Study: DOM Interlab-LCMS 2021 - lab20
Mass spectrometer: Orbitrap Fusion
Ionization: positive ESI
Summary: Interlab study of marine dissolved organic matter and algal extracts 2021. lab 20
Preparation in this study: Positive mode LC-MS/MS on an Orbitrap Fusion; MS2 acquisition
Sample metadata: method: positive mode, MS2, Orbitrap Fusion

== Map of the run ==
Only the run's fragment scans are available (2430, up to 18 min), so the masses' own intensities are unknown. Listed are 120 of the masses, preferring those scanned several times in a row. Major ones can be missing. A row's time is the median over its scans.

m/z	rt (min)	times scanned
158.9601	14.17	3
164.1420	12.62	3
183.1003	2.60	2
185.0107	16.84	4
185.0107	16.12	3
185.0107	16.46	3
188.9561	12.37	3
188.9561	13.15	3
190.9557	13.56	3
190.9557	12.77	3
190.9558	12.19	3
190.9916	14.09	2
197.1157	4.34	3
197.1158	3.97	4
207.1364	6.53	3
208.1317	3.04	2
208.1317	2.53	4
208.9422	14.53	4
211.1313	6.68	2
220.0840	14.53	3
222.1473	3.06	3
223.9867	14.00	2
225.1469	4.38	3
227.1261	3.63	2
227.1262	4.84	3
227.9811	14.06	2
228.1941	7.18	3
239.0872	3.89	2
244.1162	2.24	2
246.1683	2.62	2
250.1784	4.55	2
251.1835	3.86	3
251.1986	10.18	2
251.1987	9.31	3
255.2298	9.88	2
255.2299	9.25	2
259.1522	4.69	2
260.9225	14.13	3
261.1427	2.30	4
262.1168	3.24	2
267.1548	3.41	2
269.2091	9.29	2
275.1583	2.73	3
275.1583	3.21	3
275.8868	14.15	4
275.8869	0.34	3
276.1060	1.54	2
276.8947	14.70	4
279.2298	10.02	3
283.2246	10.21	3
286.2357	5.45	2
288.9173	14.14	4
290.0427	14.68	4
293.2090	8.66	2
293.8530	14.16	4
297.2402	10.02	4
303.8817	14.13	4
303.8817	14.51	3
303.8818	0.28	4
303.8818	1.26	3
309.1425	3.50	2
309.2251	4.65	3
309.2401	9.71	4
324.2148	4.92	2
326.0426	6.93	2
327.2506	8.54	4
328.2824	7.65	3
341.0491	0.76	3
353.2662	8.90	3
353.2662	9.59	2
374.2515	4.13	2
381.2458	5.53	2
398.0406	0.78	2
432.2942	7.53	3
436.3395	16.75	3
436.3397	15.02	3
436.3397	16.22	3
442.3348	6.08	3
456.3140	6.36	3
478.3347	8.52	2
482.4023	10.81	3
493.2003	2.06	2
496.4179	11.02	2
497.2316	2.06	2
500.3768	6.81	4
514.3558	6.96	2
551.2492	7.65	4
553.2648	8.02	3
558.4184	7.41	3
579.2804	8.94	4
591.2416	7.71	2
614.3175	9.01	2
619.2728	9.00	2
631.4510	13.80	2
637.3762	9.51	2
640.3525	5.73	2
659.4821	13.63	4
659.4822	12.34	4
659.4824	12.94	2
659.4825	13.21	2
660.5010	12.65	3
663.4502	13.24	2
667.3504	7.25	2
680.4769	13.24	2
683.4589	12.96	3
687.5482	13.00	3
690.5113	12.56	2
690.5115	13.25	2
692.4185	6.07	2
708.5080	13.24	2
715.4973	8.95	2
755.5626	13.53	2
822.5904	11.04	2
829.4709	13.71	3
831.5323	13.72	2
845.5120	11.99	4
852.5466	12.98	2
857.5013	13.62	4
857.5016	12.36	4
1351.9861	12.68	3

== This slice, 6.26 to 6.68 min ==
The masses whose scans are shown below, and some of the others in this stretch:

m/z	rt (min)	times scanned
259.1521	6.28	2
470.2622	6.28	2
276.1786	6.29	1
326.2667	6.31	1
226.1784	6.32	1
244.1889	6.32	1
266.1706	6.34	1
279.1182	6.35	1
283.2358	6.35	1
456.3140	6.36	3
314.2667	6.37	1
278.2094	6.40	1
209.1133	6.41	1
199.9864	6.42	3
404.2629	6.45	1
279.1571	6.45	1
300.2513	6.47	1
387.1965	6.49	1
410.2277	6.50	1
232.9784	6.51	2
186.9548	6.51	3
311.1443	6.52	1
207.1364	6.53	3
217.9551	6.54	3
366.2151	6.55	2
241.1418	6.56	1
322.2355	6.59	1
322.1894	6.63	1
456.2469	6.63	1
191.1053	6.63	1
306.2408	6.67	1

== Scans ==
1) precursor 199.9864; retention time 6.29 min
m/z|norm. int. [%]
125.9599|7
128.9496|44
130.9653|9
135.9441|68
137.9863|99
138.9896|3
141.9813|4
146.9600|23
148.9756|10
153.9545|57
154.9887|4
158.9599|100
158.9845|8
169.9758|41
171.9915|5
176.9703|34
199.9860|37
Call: Likely inorganic or metal-containing ion. (p = 0.80)

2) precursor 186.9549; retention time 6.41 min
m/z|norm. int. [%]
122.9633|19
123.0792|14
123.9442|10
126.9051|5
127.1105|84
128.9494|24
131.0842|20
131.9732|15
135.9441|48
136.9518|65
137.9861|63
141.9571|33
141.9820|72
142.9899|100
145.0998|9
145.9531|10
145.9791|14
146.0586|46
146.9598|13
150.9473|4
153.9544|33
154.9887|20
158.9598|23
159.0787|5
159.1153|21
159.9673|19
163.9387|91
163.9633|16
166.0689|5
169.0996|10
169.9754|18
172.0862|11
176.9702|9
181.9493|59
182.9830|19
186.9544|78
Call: Likely inorganic or metal-containing ion. (p = 0.80)

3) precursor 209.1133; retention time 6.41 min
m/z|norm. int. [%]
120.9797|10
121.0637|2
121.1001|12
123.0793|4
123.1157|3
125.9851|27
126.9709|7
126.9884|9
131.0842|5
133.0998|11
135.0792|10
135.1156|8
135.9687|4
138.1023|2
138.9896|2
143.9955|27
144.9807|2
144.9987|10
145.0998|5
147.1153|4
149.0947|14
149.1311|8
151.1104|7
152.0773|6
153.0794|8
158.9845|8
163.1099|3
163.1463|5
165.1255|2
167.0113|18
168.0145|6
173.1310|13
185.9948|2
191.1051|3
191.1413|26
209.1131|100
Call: Ion formula probably C10H18NaO3+. A better scan would help confirm this.

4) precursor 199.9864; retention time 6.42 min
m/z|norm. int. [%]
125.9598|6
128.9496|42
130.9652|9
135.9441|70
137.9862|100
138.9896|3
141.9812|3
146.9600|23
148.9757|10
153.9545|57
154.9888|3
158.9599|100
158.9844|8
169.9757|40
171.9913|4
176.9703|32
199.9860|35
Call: Likely inorganic or metal-containing ion. (p = 0.80)

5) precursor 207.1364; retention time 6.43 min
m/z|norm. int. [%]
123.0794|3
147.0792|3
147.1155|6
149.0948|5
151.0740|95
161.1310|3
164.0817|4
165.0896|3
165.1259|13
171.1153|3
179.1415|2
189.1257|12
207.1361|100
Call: Ion formula probably C13H19O2+. This spectrum alone may not be enough to confirm it. (p = 0.84).
Peaks:
  147.1155 = C11H15+
  149.0948 = C10H13O+
  151.0740 = C9H11O2+
  165.1259 = C11H17O+
  189.1257 = C13H17O+
  207.1361 = precursor

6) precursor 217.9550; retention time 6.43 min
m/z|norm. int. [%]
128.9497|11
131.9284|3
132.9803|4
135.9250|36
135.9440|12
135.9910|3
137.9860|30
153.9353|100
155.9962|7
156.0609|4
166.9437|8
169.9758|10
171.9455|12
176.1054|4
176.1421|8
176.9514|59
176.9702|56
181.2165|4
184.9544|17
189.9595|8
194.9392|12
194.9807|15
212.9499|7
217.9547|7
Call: Likely inorganic or metal-containing ion. (p = 0.80)

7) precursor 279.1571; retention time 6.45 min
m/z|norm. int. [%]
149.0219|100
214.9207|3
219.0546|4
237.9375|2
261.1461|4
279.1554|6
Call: C16H23O4+; most likely C16H22O4 as [M+H]+. No structure assigned. (p = 0.90). Class: Benzene and substituted derivatives.
Peaks:
  149.0219 = C8H5O3+
  279.1554 = precursor
Candidates for C16H22O4 [M+H]+, with the chance of each:
  6% Diisobutyl phthalate, CC(C)COC(=O)c1ccccc1C(=O)OCC(C)C
  5% Dibutyl phthalate, CCCCOC(=O)c1ccccc1C(=O)OCCCC
  4% Octyl hydrogen phthalate, CCCCCCCCOC(=O)c1ccccc1C(=O)O
  85% other

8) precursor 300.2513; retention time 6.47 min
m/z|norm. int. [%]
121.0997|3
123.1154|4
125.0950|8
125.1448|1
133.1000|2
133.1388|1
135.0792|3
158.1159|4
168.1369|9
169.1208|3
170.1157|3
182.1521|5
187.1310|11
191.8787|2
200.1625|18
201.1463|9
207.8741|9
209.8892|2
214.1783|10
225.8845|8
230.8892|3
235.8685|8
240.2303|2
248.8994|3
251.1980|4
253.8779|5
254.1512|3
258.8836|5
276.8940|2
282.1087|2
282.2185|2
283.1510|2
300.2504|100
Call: Ion formula probably C17H34NO3+. (p = 0.84).
Peaks:
  121.0997 = C9H13+
  123.1154 = C9H15+
  125.0950 = C8H13O+
  133.1000 = C10H13+
  135.0792 = C9H11O+
  158.1159 = C8H16NO2+
  168.1369 = C10H18NO+
  169.1208 = C10H17O2+
  170.1157 = C9H16NO2+
  182.1521 = C11H20NO+
  187.1310 = C10H19O3+
  200.1625 = C11H22NO2+
  201.1463 = C11H21O3+
  214.1783 = C12H24NO2+
  240.2303 = C15H30NO+
  251.1980 = C16H27O2+
  300.2504 = precursor

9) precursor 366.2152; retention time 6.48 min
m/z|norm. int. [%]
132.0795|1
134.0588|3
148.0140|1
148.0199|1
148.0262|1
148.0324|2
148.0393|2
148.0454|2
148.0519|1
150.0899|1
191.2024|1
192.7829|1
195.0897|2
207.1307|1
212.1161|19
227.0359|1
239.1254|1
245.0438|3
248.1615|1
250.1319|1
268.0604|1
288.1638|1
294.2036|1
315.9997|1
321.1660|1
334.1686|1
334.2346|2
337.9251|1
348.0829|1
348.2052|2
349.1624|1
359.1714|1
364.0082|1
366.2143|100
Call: Ion formula probably C22H28N3O2+. (p = 0.54).
Peaks:
  134.0588 = C8H8NO+
  150.0899 = C9H12NO+
  195.0897 = C13H11N2+
  212.1161 = C13H14N3+
  250.1319 = C16H16N3+
  366.2143 = precursor

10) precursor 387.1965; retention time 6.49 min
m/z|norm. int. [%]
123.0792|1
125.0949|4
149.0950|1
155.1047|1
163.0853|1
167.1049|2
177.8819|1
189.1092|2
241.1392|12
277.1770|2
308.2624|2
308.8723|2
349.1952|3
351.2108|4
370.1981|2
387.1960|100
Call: Precursor loses C6H10O4 to 241.1392. Small ions: 149.0950 C10H13O+, 125.0949 C8H13O+, 123.0792 C8H11O+.

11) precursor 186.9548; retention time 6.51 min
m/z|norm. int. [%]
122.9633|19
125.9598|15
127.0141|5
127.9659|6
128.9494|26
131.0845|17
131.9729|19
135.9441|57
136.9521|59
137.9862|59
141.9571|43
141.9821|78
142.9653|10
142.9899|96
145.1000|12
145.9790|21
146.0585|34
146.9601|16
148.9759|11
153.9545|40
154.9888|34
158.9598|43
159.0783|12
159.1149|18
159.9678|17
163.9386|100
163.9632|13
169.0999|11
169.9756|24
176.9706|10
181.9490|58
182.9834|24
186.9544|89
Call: Likely inorganic or metal-containing ion. (p = 0.80)

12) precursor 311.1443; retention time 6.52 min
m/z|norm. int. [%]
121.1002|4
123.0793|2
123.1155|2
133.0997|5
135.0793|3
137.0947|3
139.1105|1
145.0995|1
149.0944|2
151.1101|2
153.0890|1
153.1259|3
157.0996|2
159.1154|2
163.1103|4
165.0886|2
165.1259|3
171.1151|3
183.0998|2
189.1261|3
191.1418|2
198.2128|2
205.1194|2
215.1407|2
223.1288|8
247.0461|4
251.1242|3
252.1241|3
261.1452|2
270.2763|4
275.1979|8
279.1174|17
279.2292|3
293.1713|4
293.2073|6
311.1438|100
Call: Ion formula probably C14H24NaO6+. (p = 0.57).
Peaks:
  121.1002 = C9H13+
  123.0793 = C8H11O+
  123.1155 = C9H15+
  133.0997 = C10H13+
  135.0793 = C9H11O+
  137.0947 = C9H13O+
  139.1105 = C9H15O+
  145.0995 = C11H13+
  149.0944 = C10H13O+
  151.1101 = C10H15O+
  153.0890 = C9H13O2+
  153.1259 = C10H17O+
  157.0996 = C12H13+
  159.1154 = C12H15+
  163.1103 = C11H15O+
  165.0886 = C10H13O2+
  165.1259 = C11H17O+
  171.1151 = C13H15+
  183.0998 = C10H15O3+
  189.1261 = C13H17O+
  191.1418 = C13H19O+
  223.1288 = C11H20NaO3+
  279.1174 = C13H20NaO5+
  311.1438 = precursor

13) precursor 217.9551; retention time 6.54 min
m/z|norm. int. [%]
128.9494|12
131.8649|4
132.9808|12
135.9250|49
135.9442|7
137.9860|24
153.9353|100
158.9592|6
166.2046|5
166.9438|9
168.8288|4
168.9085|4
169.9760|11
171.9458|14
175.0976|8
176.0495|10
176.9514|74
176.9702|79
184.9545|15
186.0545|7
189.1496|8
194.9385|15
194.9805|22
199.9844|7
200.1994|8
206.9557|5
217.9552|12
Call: Likely inorganic or metal-containing ion. (p = 0.80)

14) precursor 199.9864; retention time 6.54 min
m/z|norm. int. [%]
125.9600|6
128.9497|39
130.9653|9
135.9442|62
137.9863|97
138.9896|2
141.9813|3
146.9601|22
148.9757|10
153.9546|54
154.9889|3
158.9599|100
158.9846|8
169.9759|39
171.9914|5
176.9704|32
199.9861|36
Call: Likely inorganic or metal-containing ion. (p = 0.80)

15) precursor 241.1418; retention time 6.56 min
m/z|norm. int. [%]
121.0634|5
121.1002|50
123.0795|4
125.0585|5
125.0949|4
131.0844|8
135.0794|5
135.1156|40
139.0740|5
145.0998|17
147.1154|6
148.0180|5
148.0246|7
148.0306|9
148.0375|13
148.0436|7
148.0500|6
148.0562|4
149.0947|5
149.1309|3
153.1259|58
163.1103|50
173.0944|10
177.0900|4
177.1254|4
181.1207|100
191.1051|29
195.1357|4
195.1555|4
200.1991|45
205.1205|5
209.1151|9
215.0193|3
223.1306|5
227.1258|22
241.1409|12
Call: The ion is C13H21O4+. (p = 1.00).
Peaks:
  121.0634 = C8H9O+
  121.1002 = C9H13+
  123.0795 = C8H11O+
  125.0585 = C7H9O2+
  131.0844 = C10H11+
  135.0794 = C9H11O+
  135.1156 = C10H15+
  139.0740 = C8H11O2+
  145.0998 = C11H13+
  147.1154 = C11H15+
  149.0947 = C10H13O+
  153.1259 = C10H17O+
  163.1103 = C11H15O+
  173.0944 = C12H13O+
  177.1254 = C12H17O+
  181.1207 = C11H17O2+
  191.1051 = C12H15O2+
  205.1205 = C13H17O2+
  209.1151 = C12H17O3+
  223.1306 = C13H19O3+
  227.1258 = C12H19O4+
  241.1409 = precursor

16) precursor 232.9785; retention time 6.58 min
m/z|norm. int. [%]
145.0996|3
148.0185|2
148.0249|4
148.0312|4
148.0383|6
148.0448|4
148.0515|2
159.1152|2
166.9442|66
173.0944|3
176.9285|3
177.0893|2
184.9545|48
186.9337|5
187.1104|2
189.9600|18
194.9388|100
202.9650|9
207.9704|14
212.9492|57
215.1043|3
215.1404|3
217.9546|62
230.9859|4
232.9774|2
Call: Likely inorganic or metal-containing ion. (p = 0.80)

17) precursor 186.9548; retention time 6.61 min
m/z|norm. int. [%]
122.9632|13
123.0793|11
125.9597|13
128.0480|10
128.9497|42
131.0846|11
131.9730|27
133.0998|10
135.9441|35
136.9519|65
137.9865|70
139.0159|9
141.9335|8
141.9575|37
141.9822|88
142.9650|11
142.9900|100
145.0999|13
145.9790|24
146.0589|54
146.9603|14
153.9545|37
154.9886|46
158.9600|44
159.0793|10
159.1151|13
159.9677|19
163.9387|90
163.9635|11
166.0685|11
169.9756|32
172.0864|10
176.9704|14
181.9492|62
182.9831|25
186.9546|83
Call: Likely inorganic or metal-containing ion. (p = 0.80)

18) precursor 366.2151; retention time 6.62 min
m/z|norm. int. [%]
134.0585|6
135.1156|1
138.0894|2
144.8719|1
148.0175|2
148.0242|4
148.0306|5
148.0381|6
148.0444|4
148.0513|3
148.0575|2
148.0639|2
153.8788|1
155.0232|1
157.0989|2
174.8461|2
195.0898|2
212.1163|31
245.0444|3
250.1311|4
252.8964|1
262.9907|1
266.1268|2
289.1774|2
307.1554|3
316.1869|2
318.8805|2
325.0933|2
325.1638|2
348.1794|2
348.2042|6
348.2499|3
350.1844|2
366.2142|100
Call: Ion formula probably C22H28N3O2+. (p = 0.60).
Peaks:
  134.0585 = C8H8NO+
  138.0894 = C8H12NO+
  148.0381 = C8H6NO2+
  157.0989 = C12H13+
  195.0898 = C13H11N2+
  212.1163 = C13H14N3+
  250.1311 = C16H16N3+
  266.1268 = C16H16N3O+
  348.2042 = C22H26N3O+
  366.2142 = precursor

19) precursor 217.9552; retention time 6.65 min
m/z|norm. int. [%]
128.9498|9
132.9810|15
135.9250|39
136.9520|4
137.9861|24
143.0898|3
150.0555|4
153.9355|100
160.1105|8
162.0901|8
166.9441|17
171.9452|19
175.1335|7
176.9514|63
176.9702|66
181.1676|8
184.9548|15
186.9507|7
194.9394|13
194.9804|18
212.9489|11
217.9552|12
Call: Likely inorganic or metal-containing ion. (p = 0.80)

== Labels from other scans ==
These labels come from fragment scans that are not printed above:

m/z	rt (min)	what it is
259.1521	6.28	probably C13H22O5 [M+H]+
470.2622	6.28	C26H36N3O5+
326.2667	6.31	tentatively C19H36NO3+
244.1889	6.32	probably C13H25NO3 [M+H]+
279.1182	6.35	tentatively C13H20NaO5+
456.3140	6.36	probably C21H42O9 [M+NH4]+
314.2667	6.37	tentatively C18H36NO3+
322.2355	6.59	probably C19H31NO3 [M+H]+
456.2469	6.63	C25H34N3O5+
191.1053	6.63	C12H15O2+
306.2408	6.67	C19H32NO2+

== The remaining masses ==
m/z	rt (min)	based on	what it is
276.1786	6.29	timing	probably [M+NH4]+ of the molecule that gives 259.1521 (C13H22O5)
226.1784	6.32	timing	probably [M+H-H2O]+ of the molecule that gives 244.1889 (C13H25NO3)
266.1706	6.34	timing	probably [M+Na]+ of the molecule that gives 244.1889 (C13H25NO3)
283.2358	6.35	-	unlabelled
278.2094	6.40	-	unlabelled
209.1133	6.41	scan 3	tentatively C10H18NaO3+
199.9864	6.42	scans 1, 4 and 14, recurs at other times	probably an inorganic or metal-containing ion (perhaps background, or a peak's tail)
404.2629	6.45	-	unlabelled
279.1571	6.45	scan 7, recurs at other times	probably C16H22O4 [M+H]+ (perhaps background, or a peak's tail)
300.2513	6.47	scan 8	tentatively C17H34NO3+
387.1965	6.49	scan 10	unlabelled
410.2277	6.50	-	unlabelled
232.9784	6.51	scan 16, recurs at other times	probably an inorganic or metal-containing ion (perhaps background, or a peak's tail)
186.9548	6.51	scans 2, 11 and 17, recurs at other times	probably an inorganic or metal-containing ion (perhaps background, or a peak's tail)
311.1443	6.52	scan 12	tentatively C14H24NaO6+
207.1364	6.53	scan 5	tentatively C13H19O2+
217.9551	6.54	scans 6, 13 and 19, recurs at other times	probably an inorganic or metal-containing ion (perhaps background, or a peak's tail)
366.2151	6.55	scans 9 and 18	tentatively C22H28N3O2+
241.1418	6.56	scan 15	C13H21O4+
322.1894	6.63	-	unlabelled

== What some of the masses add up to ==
- At 6.28 min, 2 masses probably come from one molecule, C13H22O5: 259.1521 [M+H]+ and 276.1786 [M+NH4]+.
- At 6.32 min, 3 masses probably come from one molecule, C13H25NO3: 244.1889 [M+H]+, 266.1706 [M+Na]+ and 226.1784 [M+H-H2O]+.